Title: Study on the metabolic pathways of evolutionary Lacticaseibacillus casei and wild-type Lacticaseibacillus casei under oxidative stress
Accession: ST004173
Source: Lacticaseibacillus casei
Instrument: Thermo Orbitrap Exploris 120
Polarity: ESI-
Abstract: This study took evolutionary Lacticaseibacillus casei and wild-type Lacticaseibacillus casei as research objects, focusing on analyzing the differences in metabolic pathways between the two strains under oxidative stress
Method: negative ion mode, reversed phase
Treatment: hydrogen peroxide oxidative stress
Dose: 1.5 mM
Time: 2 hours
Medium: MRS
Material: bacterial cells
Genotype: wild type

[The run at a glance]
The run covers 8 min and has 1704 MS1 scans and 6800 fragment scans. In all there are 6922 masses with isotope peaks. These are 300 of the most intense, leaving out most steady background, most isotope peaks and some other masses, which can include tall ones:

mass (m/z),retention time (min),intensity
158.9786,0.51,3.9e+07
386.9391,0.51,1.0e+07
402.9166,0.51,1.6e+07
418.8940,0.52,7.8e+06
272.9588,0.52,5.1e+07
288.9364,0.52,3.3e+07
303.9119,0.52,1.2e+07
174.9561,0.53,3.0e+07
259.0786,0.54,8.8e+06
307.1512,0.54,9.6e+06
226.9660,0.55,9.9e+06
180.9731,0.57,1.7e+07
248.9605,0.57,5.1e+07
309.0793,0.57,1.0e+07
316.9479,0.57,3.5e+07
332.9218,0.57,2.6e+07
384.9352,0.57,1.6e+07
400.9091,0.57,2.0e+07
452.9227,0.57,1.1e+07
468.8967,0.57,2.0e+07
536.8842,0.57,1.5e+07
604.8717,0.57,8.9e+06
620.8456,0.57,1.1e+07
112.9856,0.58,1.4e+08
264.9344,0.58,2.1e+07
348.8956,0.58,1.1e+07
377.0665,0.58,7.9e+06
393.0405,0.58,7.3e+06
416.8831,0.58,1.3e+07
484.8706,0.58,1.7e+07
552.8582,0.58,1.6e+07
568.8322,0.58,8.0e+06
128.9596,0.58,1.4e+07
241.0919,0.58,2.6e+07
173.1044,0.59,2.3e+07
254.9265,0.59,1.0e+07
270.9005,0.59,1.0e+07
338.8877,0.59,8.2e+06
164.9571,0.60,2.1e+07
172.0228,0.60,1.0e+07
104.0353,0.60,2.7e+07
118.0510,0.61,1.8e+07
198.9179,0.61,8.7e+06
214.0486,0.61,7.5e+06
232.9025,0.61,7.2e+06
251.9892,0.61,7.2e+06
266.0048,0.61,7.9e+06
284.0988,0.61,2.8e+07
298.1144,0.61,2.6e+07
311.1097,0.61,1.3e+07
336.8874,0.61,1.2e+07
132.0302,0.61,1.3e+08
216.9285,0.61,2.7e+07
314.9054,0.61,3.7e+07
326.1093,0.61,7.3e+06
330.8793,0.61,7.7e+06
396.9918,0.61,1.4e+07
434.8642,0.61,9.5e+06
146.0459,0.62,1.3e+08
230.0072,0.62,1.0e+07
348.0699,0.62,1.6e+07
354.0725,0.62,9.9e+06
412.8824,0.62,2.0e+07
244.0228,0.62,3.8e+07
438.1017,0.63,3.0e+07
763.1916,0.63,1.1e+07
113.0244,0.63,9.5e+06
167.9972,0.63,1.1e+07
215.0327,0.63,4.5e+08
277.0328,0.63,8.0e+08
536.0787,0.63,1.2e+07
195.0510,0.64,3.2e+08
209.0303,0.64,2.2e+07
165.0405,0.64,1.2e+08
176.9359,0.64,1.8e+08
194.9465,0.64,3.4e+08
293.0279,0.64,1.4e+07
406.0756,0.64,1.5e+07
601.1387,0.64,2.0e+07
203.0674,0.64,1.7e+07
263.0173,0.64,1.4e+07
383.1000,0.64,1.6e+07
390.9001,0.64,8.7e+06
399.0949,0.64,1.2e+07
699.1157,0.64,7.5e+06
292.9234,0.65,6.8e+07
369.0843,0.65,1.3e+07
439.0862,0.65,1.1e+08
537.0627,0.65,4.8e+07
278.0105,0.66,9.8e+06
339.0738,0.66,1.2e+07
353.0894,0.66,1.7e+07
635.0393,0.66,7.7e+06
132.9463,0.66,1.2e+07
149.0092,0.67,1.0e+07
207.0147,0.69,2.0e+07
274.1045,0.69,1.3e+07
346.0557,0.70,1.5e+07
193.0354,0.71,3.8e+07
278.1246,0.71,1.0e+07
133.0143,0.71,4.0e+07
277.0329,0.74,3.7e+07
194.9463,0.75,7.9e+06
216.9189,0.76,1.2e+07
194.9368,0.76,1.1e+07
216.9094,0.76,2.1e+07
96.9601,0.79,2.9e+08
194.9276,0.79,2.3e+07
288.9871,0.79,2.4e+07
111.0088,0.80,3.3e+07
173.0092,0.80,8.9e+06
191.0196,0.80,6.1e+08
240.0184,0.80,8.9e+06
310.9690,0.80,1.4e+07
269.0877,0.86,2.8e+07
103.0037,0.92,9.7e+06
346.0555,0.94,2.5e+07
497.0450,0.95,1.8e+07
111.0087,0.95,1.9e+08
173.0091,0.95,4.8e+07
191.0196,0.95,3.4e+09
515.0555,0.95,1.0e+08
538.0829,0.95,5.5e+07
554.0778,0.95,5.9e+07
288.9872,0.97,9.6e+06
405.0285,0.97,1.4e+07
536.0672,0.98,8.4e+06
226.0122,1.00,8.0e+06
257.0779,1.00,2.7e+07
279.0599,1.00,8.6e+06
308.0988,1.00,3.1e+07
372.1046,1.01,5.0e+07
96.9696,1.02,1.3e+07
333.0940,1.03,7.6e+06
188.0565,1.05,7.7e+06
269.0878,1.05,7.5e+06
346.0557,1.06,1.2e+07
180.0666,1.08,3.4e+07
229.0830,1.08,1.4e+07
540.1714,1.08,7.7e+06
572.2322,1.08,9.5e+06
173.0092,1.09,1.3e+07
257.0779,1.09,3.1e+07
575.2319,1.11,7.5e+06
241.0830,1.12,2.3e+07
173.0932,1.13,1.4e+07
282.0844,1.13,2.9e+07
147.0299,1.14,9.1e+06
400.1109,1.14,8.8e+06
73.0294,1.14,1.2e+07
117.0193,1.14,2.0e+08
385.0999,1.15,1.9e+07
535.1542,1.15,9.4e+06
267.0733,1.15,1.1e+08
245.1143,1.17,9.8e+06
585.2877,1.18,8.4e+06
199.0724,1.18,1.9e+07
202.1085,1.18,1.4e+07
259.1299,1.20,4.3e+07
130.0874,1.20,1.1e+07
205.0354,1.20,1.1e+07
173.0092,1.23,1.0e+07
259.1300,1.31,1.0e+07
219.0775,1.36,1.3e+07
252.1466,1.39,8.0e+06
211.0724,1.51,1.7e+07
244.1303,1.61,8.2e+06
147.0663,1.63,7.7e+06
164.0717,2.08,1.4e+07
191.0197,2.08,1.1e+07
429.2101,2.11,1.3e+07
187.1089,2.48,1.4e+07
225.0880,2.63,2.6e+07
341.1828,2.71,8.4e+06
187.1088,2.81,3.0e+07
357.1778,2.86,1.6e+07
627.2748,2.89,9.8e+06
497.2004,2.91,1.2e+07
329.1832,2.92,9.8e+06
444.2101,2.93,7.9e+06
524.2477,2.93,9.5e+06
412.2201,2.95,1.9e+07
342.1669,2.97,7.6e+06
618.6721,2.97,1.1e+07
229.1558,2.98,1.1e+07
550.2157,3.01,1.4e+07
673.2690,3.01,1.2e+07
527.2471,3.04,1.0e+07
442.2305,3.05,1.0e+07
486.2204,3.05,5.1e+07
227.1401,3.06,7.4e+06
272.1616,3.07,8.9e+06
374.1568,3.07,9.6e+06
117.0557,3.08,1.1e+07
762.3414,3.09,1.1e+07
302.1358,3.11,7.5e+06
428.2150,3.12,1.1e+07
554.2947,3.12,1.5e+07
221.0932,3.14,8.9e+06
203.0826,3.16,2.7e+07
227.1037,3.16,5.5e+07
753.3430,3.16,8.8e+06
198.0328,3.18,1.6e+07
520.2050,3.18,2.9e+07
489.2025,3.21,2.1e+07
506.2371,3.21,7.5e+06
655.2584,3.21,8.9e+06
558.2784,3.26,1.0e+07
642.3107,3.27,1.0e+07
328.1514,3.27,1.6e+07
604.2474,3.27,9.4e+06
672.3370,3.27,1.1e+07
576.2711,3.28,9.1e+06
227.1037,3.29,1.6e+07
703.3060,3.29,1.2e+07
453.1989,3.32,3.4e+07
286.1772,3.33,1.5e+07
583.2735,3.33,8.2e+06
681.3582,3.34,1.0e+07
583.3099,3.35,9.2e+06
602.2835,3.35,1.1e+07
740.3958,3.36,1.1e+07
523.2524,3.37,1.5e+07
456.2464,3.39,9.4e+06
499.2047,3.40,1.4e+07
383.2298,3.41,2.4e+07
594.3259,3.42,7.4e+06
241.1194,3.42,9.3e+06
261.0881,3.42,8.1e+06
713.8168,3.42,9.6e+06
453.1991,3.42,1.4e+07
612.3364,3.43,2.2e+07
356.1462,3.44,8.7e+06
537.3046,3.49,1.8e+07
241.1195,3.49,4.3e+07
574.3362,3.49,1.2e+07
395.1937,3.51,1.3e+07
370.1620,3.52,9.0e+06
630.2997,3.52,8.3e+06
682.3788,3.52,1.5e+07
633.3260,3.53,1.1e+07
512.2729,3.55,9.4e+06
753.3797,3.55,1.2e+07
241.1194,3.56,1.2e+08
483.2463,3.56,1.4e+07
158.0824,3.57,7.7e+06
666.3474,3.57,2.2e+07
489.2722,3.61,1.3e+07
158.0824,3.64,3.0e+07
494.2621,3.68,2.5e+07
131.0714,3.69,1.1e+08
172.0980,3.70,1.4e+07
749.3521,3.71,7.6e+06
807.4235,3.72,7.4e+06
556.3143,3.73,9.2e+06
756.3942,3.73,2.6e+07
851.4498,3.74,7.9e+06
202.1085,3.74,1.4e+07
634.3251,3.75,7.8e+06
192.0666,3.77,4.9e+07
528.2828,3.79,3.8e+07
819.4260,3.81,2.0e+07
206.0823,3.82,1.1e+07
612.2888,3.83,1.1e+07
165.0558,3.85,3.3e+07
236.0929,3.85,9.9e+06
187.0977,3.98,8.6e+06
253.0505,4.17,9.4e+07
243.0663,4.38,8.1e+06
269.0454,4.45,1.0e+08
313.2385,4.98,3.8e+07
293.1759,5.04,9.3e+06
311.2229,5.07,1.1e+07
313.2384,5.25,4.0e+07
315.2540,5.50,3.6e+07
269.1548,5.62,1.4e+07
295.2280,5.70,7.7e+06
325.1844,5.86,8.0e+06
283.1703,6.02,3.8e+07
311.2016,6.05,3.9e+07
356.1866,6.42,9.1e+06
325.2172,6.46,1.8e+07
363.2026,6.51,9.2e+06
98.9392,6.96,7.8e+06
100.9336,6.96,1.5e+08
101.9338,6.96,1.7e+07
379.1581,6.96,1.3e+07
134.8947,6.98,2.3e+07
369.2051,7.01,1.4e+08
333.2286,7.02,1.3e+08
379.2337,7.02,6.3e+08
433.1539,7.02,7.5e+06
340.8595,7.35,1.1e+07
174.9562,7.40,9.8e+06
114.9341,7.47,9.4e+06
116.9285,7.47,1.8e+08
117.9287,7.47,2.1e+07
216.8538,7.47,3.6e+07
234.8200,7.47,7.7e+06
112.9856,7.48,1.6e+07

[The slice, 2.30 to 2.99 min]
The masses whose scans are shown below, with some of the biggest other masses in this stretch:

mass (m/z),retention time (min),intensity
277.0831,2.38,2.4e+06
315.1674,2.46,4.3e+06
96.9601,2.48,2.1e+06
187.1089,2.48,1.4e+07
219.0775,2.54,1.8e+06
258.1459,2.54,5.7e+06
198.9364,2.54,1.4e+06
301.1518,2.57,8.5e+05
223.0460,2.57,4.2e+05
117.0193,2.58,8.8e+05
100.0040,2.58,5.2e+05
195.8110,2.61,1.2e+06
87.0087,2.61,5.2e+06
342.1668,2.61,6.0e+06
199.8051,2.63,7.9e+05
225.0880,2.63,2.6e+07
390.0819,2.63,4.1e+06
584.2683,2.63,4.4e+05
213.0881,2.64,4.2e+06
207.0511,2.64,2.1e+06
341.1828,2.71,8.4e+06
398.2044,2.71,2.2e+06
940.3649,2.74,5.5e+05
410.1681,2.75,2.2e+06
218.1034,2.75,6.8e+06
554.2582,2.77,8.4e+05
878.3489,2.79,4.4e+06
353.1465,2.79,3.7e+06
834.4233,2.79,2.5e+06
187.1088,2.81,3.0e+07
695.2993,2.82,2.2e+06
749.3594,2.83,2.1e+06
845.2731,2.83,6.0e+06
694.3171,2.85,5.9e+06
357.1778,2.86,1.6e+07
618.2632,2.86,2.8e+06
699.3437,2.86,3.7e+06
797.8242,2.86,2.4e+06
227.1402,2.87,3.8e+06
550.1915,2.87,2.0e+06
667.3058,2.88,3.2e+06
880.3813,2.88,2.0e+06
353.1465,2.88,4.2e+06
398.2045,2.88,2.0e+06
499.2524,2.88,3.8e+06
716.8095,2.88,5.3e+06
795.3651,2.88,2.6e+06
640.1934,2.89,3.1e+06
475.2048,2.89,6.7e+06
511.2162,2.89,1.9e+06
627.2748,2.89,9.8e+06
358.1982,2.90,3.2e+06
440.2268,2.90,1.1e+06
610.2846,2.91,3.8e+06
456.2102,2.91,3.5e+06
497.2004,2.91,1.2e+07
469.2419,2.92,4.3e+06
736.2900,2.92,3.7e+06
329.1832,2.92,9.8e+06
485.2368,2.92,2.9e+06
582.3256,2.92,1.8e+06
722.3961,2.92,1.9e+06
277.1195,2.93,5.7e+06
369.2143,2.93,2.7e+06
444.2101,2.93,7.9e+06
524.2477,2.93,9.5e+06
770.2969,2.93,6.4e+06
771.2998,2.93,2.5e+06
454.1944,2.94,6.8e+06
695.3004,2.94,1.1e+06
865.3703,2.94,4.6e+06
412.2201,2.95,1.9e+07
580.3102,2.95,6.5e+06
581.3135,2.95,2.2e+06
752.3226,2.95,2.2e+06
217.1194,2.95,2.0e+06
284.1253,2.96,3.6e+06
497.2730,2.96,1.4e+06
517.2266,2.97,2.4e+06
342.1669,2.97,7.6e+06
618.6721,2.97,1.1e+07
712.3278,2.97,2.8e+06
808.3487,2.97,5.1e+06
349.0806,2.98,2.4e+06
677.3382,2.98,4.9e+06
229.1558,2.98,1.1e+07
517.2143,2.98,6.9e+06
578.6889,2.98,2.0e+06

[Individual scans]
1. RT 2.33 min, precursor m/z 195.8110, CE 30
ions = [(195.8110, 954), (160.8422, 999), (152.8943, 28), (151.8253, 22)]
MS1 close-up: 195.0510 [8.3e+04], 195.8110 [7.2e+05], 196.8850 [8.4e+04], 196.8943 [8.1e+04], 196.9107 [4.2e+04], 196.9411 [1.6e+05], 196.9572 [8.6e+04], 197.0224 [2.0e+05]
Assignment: Reads as inorganic or metal-containing ion.

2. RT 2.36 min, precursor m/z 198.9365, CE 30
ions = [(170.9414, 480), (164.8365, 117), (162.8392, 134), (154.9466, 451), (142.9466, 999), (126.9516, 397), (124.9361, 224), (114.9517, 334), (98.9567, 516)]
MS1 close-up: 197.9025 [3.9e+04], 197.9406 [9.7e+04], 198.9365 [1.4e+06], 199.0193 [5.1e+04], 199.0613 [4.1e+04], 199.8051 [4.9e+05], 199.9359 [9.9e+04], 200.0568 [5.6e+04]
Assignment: Reads as inorganic or metal-containing ion.

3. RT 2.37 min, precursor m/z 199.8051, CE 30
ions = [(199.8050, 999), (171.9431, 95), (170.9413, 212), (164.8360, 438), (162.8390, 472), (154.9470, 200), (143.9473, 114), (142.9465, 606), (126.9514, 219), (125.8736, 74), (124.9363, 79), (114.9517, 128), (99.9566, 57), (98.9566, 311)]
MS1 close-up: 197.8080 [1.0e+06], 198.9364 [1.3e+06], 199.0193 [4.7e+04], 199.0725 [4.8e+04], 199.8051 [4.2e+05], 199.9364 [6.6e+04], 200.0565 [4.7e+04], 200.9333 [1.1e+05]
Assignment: Reads as inorganic or metal-containing ion.

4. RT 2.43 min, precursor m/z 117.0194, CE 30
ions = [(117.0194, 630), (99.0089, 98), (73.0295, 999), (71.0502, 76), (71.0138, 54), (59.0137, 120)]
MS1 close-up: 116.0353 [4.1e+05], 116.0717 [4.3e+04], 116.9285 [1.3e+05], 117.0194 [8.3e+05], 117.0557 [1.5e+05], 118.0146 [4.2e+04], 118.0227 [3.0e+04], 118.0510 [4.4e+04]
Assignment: Ion formula C4H5O4-; adduct and structure open.
Peak formulas, by exact mass: m/z 59.0137 C2H3O2- (loss of C2H2O2) | m/z 71.0138 C3H3O2- (loss of CH2O2) | m/z 73.0295 C3H5O2- (loss of CO2) | m/z 99.0089 C4H3O3- (loss of H2O) | m/z 117.0194 C4H5O4- precursor

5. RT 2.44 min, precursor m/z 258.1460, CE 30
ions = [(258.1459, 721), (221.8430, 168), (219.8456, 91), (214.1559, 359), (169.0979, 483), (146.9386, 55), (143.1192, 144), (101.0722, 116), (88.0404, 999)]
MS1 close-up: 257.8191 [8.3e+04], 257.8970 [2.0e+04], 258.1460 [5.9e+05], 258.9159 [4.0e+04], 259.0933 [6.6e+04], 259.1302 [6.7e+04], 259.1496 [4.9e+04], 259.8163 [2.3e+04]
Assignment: Ion formula C11H20N3O4-; adduct and structure open.
Peak formulas, by exact mass: m/z 88.0404 C3H6NO2- | m/z 101.0722 C4H9N2O- | m/z 143.1192 C7H15N2O- | m/z 169.0979 C8H13N2O2- (loss of C3H7NO2) | m/z 214.1559 C10H20N3O2- (loss of CO2) | m/z 258.1459 C11H20N3O4- precursor

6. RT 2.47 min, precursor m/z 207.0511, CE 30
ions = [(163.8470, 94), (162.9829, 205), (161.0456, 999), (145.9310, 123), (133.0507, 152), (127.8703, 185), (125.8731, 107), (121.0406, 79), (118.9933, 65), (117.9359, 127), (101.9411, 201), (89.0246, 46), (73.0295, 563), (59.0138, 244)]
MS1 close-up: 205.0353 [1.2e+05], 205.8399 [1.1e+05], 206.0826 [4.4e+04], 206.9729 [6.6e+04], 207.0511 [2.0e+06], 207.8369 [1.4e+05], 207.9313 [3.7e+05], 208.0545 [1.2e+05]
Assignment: Ion formula C7H11O7-; adduct and structure open.
Peak formulas, by exact mass: m/z 59.0138 C2H3O2- | m/z 73.0295 C3H5O2- | m/z 89.0246 C3H5O3- | m/z 133.0507 C5H9O4- (loss of C2H2O3) | m/z 161.0456 C6H9O5- (loss of CH2O2)

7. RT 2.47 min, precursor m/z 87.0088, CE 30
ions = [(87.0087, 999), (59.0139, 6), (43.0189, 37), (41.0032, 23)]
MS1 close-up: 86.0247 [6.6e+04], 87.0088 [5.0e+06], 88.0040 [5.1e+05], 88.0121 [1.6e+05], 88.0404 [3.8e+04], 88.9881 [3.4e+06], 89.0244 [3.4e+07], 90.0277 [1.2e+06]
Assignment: Ion formula C3H3O3-; adduct and structure open.
Peak formulas, by exact mass: m/z 41.0032 C2HO- (loss of CH2O2) | m/z 43.0189 C2H3O- (loss of CO2) | m/z 59.0139 C2H3O2- (loss of CO) | m/z 87.0087 C3H3O3- precursor

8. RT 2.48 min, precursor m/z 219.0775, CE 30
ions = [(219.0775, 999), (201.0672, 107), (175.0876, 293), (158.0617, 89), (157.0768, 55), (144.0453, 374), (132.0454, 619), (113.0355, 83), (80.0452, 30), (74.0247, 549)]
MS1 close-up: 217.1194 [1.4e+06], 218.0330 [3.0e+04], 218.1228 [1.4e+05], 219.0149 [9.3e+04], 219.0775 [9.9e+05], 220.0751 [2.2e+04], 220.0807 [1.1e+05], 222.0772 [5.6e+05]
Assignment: Ion formula C11H11N2O3-; adduct and structure open.
Peak formulas, by exact mass: m/z 74.0247 C2H4NO2- | m/z 113.0355 C4H5N2O2- | m/z 132.0454 C8H6NO- (loss of C3H5NO2) | m/z 144.0453 C9H6NO- (loss of C2H5NO2) | m/z 157.0768 C10H9N2- (loss of CH2O3) | m/z 158.0617 C10H8NO- (loss of CH3NO2) | m/z 175.0876 C10H11N2O- (loss of CO2) | m/z 201.0672 C11H9N2O2- (loss of H2O) | m/z 219.0775 C11H11N2O3- precursor

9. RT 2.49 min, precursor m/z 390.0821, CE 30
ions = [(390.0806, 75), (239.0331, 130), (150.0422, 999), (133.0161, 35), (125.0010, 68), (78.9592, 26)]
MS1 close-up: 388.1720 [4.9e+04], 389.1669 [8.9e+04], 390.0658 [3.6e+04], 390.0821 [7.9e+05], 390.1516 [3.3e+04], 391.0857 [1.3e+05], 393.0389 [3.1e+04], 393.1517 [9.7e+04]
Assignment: Likely formula C12H18N5O8P ([M-H]-, ion C12H17N5O8P-).
Peak formulas, by exact mass: m/z 125.0010 C2H6O4P- | m/z 150.0422 C5H4N5O- | m/z 390.0806 C12H17N5O8P- precursor
Ranked candidates for C12H18N5O8P [M-H]-: CCOP(=O)(O)OC1C(CO)OC(n2cnc3c(=O)[nH]c(N)nc32)C1O, p=0.15 | something else, p=0.85

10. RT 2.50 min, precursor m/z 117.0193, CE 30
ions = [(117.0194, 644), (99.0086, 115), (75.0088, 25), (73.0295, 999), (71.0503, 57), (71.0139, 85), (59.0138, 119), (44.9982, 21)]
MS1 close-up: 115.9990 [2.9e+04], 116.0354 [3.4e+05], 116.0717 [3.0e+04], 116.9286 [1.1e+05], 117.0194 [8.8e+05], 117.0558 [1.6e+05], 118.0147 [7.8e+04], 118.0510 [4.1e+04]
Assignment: Ion formula C4H5O4-; adduct and structure open.
Peak formulas, by exact mass: m/z 59.0138 C2H3O2- (loss of C2H2O2) | m/z 71.0139 C3H3O2- (loss of CH2O2) | m/z 73.0295 C3H5O2- (loss of CO2) | m/z 99.0086 C4H3O3- (loss of H2O) | m/z 117.0194 C4H5O4- precursor

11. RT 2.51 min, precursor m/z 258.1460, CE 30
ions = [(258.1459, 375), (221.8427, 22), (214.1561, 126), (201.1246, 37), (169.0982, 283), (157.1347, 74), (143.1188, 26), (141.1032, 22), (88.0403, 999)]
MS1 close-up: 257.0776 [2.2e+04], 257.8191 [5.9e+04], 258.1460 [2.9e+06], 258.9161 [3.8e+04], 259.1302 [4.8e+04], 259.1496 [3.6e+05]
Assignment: Ion formula C11H20N3O4-; adduct and structure open.
Peak formulas, by exact mass: m/z 88.0403 C3H6NO2- | m/z 157.1347 C8H17N2O- | m/z 169.0982 C8H13N2O2- (loss of C3H7NO2) | m/z 214.1561 C10H20N3O2- (loss of CO2) | m/z 258.1459 C11H20N3O4- precursor

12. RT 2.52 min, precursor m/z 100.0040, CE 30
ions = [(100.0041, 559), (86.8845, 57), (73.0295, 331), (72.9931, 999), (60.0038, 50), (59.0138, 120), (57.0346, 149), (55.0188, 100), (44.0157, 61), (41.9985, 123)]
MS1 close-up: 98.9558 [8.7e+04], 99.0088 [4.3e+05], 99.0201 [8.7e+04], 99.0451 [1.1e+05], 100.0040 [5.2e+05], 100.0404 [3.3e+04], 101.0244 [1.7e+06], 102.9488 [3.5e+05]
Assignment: Likely formula C3H3NO3 ([M-H]-, ion C3H2NO3-).
Peak formulas, by exact mass: m/z 41.9985 CNO- (loss of C2H2O2) | m/z 72.9931 C2HO3- (loss of HCN) | m/z 100.0041 C3H2NO3- precursor
Ranked candidates for C3H3NO3 [M-H]-: 2-cyano-2-hydroxyacetic acid, N#CC(O)C(=O)O (in silico), p=0.15 | [C-]#[N+]C(O)C(=O)O (in silico), p=0.05 | something else, p=0.80

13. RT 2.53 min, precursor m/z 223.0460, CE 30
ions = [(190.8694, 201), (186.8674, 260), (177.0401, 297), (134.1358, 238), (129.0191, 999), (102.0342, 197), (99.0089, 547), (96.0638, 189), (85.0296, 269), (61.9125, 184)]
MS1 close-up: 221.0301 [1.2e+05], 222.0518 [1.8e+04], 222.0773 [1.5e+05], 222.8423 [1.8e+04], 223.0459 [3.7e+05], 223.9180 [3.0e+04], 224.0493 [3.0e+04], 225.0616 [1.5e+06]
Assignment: Ion formula C7H11O8-; adduct and structure open.
Peak formulas, by exact mass: m/z 85.0296 C4H5O2- | m/z 99.0089 C4H3O3- | m/z 129.0191 C5H5O4- (loss of C2H6O4) | m/z 177.0401 C6H9O6- (loss of CH2O2)

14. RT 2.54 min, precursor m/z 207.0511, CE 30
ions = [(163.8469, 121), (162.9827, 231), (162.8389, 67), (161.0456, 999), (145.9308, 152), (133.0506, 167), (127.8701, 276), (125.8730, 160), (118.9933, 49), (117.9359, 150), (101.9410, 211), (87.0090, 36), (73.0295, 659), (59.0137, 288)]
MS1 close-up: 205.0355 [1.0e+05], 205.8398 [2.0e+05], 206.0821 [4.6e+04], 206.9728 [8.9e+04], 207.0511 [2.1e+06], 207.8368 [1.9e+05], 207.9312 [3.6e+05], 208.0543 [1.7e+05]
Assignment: Ion formula C7H11O7-; adduct and structure open.
Peak formulas, by exact mass: m/z 59.0137 C2H3O2- | m/z 73.0295 C3H5O2- | m/z 133.0506 C5H9O4- (loss of C2H2O3) | m/z 161.0456 C6H9O5- (loss of CH2O2)

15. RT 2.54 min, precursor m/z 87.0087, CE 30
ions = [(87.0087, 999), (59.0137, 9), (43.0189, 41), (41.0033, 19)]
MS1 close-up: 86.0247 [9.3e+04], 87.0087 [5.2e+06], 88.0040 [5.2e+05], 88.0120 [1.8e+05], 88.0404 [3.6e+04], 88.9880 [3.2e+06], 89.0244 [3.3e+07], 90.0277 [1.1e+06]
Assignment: Ion formula C3H3O3-; adduct and structure open.
Peak formulas, by exact mass: m/z 41.0033 C2HO- (loss of CH2O2) | m/z 43.0189 C2H3O- (loss of CO2) | m/z 59.0137 C2H3O2- (loss of CO) | m/z 87.0087 C3H3O3- precursor

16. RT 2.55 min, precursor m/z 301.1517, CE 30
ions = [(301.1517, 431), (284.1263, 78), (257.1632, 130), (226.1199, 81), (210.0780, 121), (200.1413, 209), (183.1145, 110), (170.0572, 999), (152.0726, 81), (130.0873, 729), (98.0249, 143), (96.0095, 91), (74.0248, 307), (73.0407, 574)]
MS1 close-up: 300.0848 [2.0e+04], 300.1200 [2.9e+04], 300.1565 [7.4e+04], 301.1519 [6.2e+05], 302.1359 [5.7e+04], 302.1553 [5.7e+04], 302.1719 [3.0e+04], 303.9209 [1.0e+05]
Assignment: Ion formula C12H21N4O5-; adduct and structure open.
Peak formulas, by exact mass: m/z 73.0407 C2H5N2O- | m/z 74.0248 C2H4NO2- | m/z 96.0095 C4H2NO2- | m/z 98.0249 C4H4NO2- | m/z 130.0873 C6H12NO2- | m/z 152.0726 C8H10NO2- | m/z 170.0572 C6H8N3O3- | m/z 183.1145 C9H15N2O2- | m/z 200.1413 C9H18N3O2- | m/z 210.0780 C10H12NO4- (loss of C2H9N3O) | m/z 226.1199 C10H16N3O3- (loss of C2H5NO2) | m/z 301.1517 C12H21N4O5- precursor

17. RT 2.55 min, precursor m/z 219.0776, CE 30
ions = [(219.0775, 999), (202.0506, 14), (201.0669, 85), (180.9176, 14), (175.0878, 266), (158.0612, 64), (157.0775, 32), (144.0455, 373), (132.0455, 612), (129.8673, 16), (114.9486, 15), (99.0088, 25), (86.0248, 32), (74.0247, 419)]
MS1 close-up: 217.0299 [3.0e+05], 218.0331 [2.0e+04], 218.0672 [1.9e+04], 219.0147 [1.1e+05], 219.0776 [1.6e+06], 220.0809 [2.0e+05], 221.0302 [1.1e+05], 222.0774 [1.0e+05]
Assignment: Ion formula C11H11N2O3-; adduct and structure open. Class: Indoles and derivatives.
Peak formulas, by exact mass: m/z 74.0247 C2H4NO2- | m/z 86.0248 C3H4NO2- | m/z 99.0088 C4H3O3- | m/z 132.0455 C8H6NO- (loss of C3H5NO2) | m/z 144.0455 C9H6NO- (loss of C2H5NO2) | m/z 157.0775 C10H9N2- (loss of CH2O3) | m/z 158.0612 C10H8NO- (loss of CH3NO2) | m/z 175.0878 C10H11N2O- (loss of CO2) | m/z 201.0669 C11H9N2O2- (loss of H2O) | m/z 219.0775 C11H11N2O3- precursor

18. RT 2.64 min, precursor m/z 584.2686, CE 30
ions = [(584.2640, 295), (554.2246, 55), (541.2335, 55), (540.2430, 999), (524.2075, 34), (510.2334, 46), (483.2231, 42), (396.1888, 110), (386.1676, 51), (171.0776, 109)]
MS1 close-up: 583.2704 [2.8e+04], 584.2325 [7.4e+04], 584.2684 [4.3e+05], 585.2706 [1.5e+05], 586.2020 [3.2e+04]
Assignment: Ranked ion formulas (unconfirmed): C24H38N7O10-, score 0.12. Fragments with one fitting formula: 171.0776 C7H11N2O3-.

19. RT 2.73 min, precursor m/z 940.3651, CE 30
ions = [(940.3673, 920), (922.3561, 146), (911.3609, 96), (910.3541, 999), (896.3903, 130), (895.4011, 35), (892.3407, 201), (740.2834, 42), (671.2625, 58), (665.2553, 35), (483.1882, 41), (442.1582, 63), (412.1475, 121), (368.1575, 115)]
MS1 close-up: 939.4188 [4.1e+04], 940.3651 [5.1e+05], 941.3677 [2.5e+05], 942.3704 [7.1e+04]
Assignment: Precursor loses H2O to 922.3561, CH2O to 910.3541.

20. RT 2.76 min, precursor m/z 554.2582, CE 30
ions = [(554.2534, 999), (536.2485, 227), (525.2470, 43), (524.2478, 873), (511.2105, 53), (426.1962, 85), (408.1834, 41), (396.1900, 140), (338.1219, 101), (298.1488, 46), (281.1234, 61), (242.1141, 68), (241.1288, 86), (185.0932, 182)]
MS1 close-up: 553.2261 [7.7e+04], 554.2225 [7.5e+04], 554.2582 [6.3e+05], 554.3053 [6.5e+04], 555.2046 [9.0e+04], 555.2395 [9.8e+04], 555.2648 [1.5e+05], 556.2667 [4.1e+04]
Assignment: Precursor loses H2O to 536.2485, CH2O to 524.2478.

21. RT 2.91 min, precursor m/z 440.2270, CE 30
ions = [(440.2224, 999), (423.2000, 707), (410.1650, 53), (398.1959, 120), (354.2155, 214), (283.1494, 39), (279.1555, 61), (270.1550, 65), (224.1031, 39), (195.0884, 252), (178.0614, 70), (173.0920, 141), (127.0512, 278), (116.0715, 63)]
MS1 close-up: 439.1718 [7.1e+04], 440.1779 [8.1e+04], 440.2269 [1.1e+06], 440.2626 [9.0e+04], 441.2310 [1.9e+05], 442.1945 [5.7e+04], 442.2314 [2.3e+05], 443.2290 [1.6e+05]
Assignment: Ranked ion formulas (unconfirmed): C18H30N7O6-, score 0.09. Precursor loses NH3 to 423.2000. Fragments with one fitting formula: 127.0512 C5H7N2O2-, 116.0715 C5H10NO2-.

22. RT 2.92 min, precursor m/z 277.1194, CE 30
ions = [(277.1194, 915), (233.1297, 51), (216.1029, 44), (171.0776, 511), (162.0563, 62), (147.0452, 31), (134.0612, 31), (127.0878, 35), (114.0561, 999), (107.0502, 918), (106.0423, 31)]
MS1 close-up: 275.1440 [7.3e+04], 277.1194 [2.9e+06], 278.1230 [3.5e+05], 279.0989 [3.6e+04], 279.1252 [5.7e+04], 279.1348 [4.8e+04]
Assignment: Likely tyrosyl-proline, NC(Cc1ccc(O)cc1)C(=O)N1CCCC1C(=O)O or a close isomer (C14H18N2O4, [M-H]-). Class: Carboxylic acids and derivatives.
Peak formulas, by exact mass: m/z 107.0502 C7H7O- | m/z 114.0561 C5H8NO2- | m/z 162.0563 C9H8NO2- | m/z 171.0776 C7H11N2O3- | m/z 216.1029 C13H14NO2- (loss of CH3NO2) | m/z 233.1297 C13H17N2O2- (loss of CO2) | m/z 277.1194 C14H17N2O4- precursor

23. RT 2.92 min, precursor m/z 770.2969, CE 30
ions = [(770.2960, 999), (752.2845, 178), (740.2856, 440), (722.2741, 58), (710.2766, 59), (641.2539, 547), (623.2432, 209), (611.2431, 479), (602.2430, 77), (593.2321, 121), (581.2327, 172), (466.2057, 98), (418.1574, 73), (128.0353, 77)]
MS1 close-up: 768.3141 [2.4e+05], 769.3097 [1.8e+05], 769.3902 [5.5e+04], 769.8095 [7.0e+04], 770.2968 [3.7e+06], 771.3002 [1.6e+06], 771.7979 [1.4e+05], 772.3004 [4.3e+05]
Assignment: Ion formula probably C30H44N9O15-.
Peak formulas, by exact mass: m/z 128.0353 C5H6NO3- | m/z 466.2057 C19H28N7O7- | m/z 602.2430 C23H36N7O12- | m/z 641.2539 C25H37N8O12- | m/z 722.2741 C29H40N9O13- (loss of CH4O2) | m/z 740.2856 C29H42N9O14- (loss of CH2O) | m/z 752.2845 C30H42N9O14- (loss of H2O) | m/z 770.2960 C30H44N9O15- precursor

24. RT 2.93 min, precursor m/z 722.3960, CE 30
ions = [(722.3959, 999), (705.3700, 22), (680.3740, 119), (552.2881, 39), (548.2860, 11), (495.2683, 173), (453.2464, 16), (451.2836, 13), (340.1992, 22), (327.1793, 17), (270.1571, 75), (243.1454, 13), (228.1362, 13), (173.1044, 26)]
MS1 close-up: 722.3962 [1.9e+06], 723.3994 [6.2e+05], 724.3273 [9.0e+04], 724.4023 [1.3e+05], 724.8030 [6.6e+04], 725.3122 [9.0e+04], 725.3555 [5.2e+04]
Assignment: Likely formula C31H53N11O9 ([M-H]-, ion C31H52N11O9-). Class: Polypeptides.
Peak formulas, by exact mass: m/z 173.1044 C6H13N4O2- | m/z 228.1362 C10H18N3O3- | m/z 243.1454 C10H19N4O3- | m/z 270.1571 C11H20N5O3- | m/z 340.1992 C15H26N5O4- | m/z 451.2836 C25H35N6O2- | m/z 453.2464 C20H33N6O6- | m/z 495.2683 C21H35N8O6- | m/z 680.3740 C30H50N9O9- (loss of CH2N2) | m/z 705.3700 C31H49N10O9- (loss of NH3) | m/z 722.3959 C31H52N11O9- precursor

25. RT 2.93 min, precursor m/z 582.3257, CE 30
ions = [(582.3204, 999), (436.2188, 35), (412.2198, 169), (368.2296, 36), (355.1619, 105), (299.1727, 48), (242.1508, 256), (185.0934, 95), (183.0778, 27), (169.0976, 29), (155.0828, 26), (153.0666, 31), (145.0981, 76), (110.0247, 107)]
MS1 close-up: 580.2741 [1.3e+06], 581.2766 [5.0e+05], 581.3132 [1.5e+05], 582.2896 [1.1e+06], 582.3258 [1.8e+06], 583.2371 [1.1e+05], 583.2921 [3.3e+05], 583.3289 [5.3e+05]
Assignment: Fragments with one fitting formula: 155.0828 C7H11N2O2-, 153.0666 C7H9N2O2-, 145.0981 C6H13N2O2-, 110.0247 C5H4NO2-.

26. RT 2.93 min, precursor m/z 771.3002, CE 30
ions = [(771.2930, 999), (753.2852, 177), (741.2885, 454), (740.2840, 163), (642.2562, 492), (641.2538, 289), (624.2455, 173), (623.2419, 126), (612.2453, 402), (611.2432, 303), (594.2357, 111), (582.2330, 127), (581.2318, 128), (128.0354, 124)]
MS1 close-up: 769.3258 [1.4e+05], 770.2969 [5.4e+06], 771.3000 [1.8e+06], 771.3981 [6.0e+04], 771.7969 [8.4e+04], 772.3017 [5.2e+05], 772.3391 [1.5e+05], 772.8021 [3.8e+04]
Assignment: Precursor loses CH2O to 741.2885, C5H7NO3 to 642.2562. Fragments with one fitting formula: 128.0354 C5H6NO3-.

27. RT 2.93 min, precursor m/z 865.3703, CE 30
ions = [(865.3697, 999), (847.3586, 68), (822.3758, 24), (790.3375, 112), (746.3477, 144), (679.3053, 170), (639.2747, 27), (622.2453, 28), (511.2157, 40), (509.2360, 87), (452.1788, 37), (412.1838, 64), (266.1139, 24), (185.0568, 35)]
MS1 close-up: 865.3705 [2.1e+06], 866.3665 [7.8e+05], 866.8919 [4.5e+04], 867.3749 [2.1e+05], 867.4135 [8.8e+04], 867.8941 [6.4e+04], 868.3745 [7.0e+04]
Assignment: Precursor loses H2O to 847.3586, C2H5NO2 to 790.3375.

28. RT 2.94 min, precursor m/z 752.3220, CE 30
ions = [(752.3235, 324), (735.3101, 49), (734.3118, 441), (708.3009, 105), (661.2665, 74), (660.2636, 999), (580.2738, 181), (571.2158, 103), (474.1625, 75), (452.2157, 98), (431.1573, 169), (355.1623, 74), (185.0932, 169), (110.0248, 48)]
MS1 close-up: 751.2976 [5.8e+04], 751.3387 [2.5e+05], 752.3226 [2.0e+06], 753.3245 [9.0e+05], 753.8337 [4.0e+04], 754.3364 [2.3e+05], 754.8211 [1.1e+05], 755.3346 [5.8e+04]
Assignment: Ion formula probably C31H46N9O13-.
Peak formulas, by exact mass: m/z 110.0248 C5H4NO2- | m/z 185.0932 C8H13N2O3- | m/z 355.1623 C15H23N4O6- | m/z 431.1573 C20H23N4O7- | m/z 660.2636 C29H38N7O11- (loss of C2H8N2O2) | m/z 734.3118 C31H44N9O12- (loss of H2O) | m/z 752.3235 C31H46N9O13- precursor

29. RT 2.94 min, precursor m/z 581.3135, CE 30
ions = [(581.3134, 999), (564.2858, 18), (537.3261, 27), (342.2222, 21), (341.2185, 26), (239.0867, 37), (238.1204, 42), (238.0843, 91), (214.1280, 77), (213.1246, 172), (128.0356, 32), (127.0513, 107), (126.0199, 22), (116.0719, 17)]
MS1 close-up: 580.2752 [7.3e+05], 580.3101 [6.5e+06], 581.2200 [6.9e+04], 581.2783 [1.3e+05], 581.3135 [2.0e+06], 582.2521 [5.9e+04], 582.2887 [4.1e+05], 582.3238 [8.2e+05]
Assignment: Likely formula C26H43N7O8 ([M-H]-, ion C26H42N7O8-). The selected precursor is its M+1 isotope peak.

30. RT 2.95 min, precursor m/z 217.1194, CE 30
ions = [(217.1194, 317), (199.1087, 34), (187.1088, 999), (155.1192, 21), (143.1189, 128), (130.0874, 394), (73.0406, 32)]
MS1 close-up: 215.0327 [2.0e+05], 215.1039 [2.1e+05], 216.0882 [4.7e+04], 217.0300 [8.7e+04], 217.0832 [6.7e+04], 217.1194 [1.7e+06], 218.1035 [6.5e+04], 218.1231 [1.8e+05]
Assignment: Likely Serylleucine, CC(C)CC(NC(=O)C(N)CO)C(=O)O or a close isomer (C9H18N2O4, [M-H]-). Class: Carboxylic acids and derivatives.
Peak formulas, by exact mass: m/z 130.0874 C6H12NO2- (loss of C3H5NO2) | m/z 143.1189 C7H15N2O- (loss of C2H2O3) | m/z 187.1088 C8H15N2O3- (loss of CH2O) | m/z 217.1194 C9H17N2O4- precursor
Ranked candidates for C9H18N2O4 [M-H]-: Serylleucine, CC(C)CC(NC(=O)C(N)CO)C(=O)O, p=0.39 | Ser-Ile, CCC(C)C(NC(=O)C(N)CO)C(=O)O, p=0.12 | something else, p=0.49

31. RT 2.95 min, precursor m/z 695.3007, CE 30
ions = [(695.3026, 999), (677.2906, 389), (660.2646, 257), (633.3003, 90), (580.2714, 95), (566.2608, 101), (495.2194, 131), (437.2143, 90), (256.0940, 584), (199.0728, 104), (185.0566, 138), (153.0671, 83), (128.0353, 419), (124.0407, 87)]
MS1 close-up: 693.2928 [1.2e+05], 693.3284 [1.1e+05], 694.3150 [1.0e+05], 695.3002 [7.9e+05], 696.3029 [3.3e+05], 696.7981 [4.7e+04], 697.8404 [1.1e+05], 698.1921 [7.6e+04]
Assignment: Ion formula probably C29H43N8O12-. This ion alone may not settle the call.
Peak formulas, by exact mass: m/z 124.0407 C6H6NO2- | m/z 128.0353 C5H6NO3- | m/z 153.0671 C7H9N2O2- | m/z 185.0566 C7H9N2O4- | m/z 256.0940 C10H14N3O5- | m/z 495.2194 C20H35N2O12- | m/z 633.3003 C28H41N8O9- (loss of CH2O3) | m/z 660.2646 C29H38N7O11- (loss of H2O + NH3) | m/z 677.2906 C29H41N8O11- (loss of H2O) | m/z 695.3026 C29H43N8O12- precursor

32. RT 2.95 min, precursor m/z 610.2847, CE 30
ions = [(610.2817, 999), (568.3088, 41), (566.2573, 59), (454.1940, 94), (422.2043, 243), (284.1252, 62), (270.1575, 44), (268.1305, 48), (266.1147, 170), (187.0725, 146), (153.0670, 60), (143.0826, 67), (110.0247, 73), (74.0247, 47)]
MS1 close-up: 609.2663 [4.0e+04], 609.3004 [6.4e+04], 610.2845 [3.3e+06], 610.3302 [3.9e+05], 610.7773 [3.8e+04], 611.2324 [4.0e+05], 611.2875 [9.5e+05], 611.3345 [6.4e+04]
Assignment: Likely formula C26H41N7O10 ([M-H]-, ion C26H40N7O10-).
Peak formulas, by exact mass: m/z 74.0247 C2H4NO2- | m/z 110.0247 C5H4NO2- | m/z 143.0826 C6H11N2O2- | m/z 153.0670 C7H9N2O2- | m/z 187.0725 C7H11N2O4- | m/z 266.1147 C12H16N3O4- | m/z 268.1305 C12H18N3O4- | m/z 270.1575 C11H20N5O3- | m/z 284.1252 C12H18N3O5- | m/z 454.1940 C19H28N5O8- | m/z 566.2573 C24H36N7O9- (loss of C2H4O) | m/z 610.2817 C26H40N7O10- precursor

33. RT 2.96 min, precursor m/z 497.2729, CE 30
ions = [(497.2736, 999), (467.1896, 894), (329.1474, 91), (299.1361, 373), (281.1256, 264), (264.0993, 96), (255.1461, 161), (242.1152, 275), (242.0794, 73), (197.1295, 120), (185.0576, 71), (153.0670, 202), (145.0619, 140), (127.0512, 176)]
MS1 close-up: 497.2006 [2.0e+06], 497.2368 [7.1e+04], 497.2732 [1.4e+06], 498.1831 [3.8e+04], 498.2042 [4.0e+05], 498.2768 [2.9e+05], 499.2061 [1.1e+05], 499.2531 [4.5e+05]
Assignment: Likely formula C22H38N6O7 ([M-H]-, ion C22H37N6O7-). The spectrum may be mixed.
Peak formulas, by exact mass: m/z 127.0512 C5H7N2O2- | m/z 145.0619 C5H9N2O3- | m/z 153.0670 C7H9N2O2- | m/z 197.1295 C10H17N2O2- | m/z 242.1152 C10H16N3O4- | m/z 255.1461 C11H19N4O3- | m/z 264.0993 C12H14N3O4- | m/z 281.1256 C12H17N4O4- | m/z 299.1361 C12H19N4O5- | m/z 329.1474 C13H21N4O6- | m/z 497.2736 C22H37N6O7- precursor

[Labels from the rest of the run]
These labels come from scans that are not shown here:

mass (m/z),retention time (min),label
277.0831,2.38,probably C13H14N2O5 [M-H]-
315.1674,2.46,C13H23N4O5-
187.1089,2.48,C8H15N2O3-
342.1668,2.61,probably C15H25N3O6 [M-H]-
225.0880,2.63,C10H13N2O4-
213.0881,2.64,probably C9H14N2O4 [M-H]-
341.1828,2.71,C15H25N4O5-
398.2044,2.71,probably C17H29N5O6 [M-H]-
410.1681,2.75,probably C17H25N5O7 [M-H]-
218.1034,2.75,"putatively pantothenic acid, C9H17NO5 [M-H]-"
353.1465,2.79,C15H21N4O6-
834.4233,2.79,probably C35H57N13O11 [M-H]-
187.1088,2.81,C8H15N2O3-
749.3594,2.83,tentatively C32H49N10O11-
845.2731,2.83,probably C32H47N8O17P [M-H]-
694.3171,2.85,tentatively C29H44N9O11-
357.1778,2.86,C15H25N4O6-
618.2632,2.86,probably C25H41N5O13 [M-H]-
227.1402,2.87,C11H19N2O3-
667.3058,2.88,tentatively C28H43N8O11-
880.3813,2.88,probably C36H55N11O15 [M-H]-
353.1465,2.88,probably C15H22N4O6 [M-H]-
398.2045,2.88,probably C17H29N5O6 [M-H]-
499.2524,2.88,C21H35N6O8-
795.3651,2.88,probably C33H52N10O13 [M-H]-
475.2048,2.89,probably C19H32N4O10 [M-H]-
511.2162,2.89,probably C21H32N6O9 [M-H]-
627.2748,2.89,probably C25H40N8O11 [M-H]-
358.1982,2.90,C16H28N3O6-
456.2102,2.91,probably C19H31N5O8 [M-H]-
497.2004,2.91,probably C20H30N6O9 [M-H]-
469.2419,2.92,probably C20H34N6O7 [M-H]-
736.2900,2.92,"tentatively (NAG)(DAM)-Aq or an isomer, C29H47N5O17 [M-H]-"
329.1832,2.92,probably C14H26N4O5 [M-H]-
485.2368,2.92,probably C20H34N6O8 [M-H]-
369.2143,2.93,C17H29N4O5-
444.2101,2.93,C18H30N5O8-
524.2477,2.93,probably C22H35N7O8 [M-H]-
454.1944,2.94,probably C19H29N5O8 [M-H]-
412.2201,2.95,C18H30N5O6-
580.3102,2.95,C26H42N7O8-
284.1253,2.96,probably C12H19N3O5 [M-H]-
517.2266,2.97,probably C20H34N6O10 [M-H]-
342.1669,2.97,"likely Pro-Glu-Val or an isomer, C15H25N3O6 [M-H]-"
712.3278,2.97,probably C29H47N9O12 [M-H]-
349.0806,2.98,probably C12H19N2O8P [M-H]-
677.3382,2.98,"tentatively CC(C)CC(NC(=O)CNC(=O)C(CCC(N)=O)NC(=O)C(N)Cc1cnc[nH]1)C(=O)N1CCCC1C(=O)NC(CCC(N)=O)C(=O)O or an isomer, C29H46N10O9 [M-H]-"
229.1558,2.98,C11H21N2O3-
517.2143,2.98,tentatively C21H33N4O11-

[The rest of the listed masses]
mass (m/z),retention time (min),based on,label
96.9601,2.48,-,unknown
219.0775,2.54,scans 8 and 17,C11H11N2O3-
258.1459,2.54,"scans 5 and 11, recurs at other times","C11H20N3O4- (perhaps background, or a peak's tail)"
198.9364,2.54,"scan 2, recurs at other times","probably an inorganic or metal-containing ion (perhaps background, or a peak's tail)"
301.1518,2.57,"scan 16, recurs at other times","C12H21N4O5- (perhaps background, or a peak's tail)"
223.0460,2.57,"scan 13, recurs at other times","C7H11O8- (perhaps background, or a peak's tail)"
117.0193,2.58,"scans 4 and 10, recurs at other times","C4H5O4- (perhaps background, or a peak's tail)"
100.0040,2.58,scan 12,probably C3H3NO3 [M-H]-
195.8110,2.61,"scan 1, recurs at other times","probably an inorganic or metal-containing ion (perhaps background, or a peak's tail)"
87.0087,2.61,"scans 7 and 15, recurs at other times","C3H3O3- (perhaps background, or a peak's tail)"
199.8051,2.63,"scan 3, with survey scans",probably an isotope peak of 197.8080
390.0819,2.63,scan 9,probably C12H18N5O8P [M-H]-
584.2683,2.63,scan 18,unknown
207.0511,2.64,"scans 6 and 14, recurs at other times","C7H11O7- (perhaps background, or a peak's tail)"
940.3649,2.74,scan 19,unknown
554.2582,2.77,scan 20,unknown
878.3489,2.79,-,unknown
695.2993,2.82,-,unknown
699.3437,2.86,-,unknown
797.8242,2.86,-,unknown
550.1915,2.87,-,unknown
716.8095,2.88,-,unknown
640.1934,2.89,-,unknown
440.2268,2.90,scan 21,unknown
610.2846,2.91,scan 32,probably C26H41N7O10 [M-H]-
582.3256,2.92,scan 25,unknown
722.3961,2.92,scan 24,probably C31H53N11O9 [M-H]-
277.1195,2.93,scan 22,"likely tyrosyl-proline or an isomer, C14H18N2O4 [M-H]-"
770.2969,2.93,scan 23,tentatively C30H44N9O15-
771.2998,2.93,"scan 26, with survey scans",probably an isotope peak of 770.2969
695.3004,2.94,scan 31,tentatively C29H43N8O12-
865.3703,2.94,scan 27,unknown
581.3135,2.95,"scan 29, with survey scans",probably an isotope peak of 580.3102
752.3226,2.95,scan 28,tentatively C31H46N9O13-
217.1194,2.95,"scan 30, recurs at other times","likely Serylleucine or an isomer, C9H18N2O4 [M-H]- (perhaps background, or a peak's tail)"
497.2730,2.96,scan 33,probably C22H38N6O7 [M-H]- (the spectrum may be mixed)
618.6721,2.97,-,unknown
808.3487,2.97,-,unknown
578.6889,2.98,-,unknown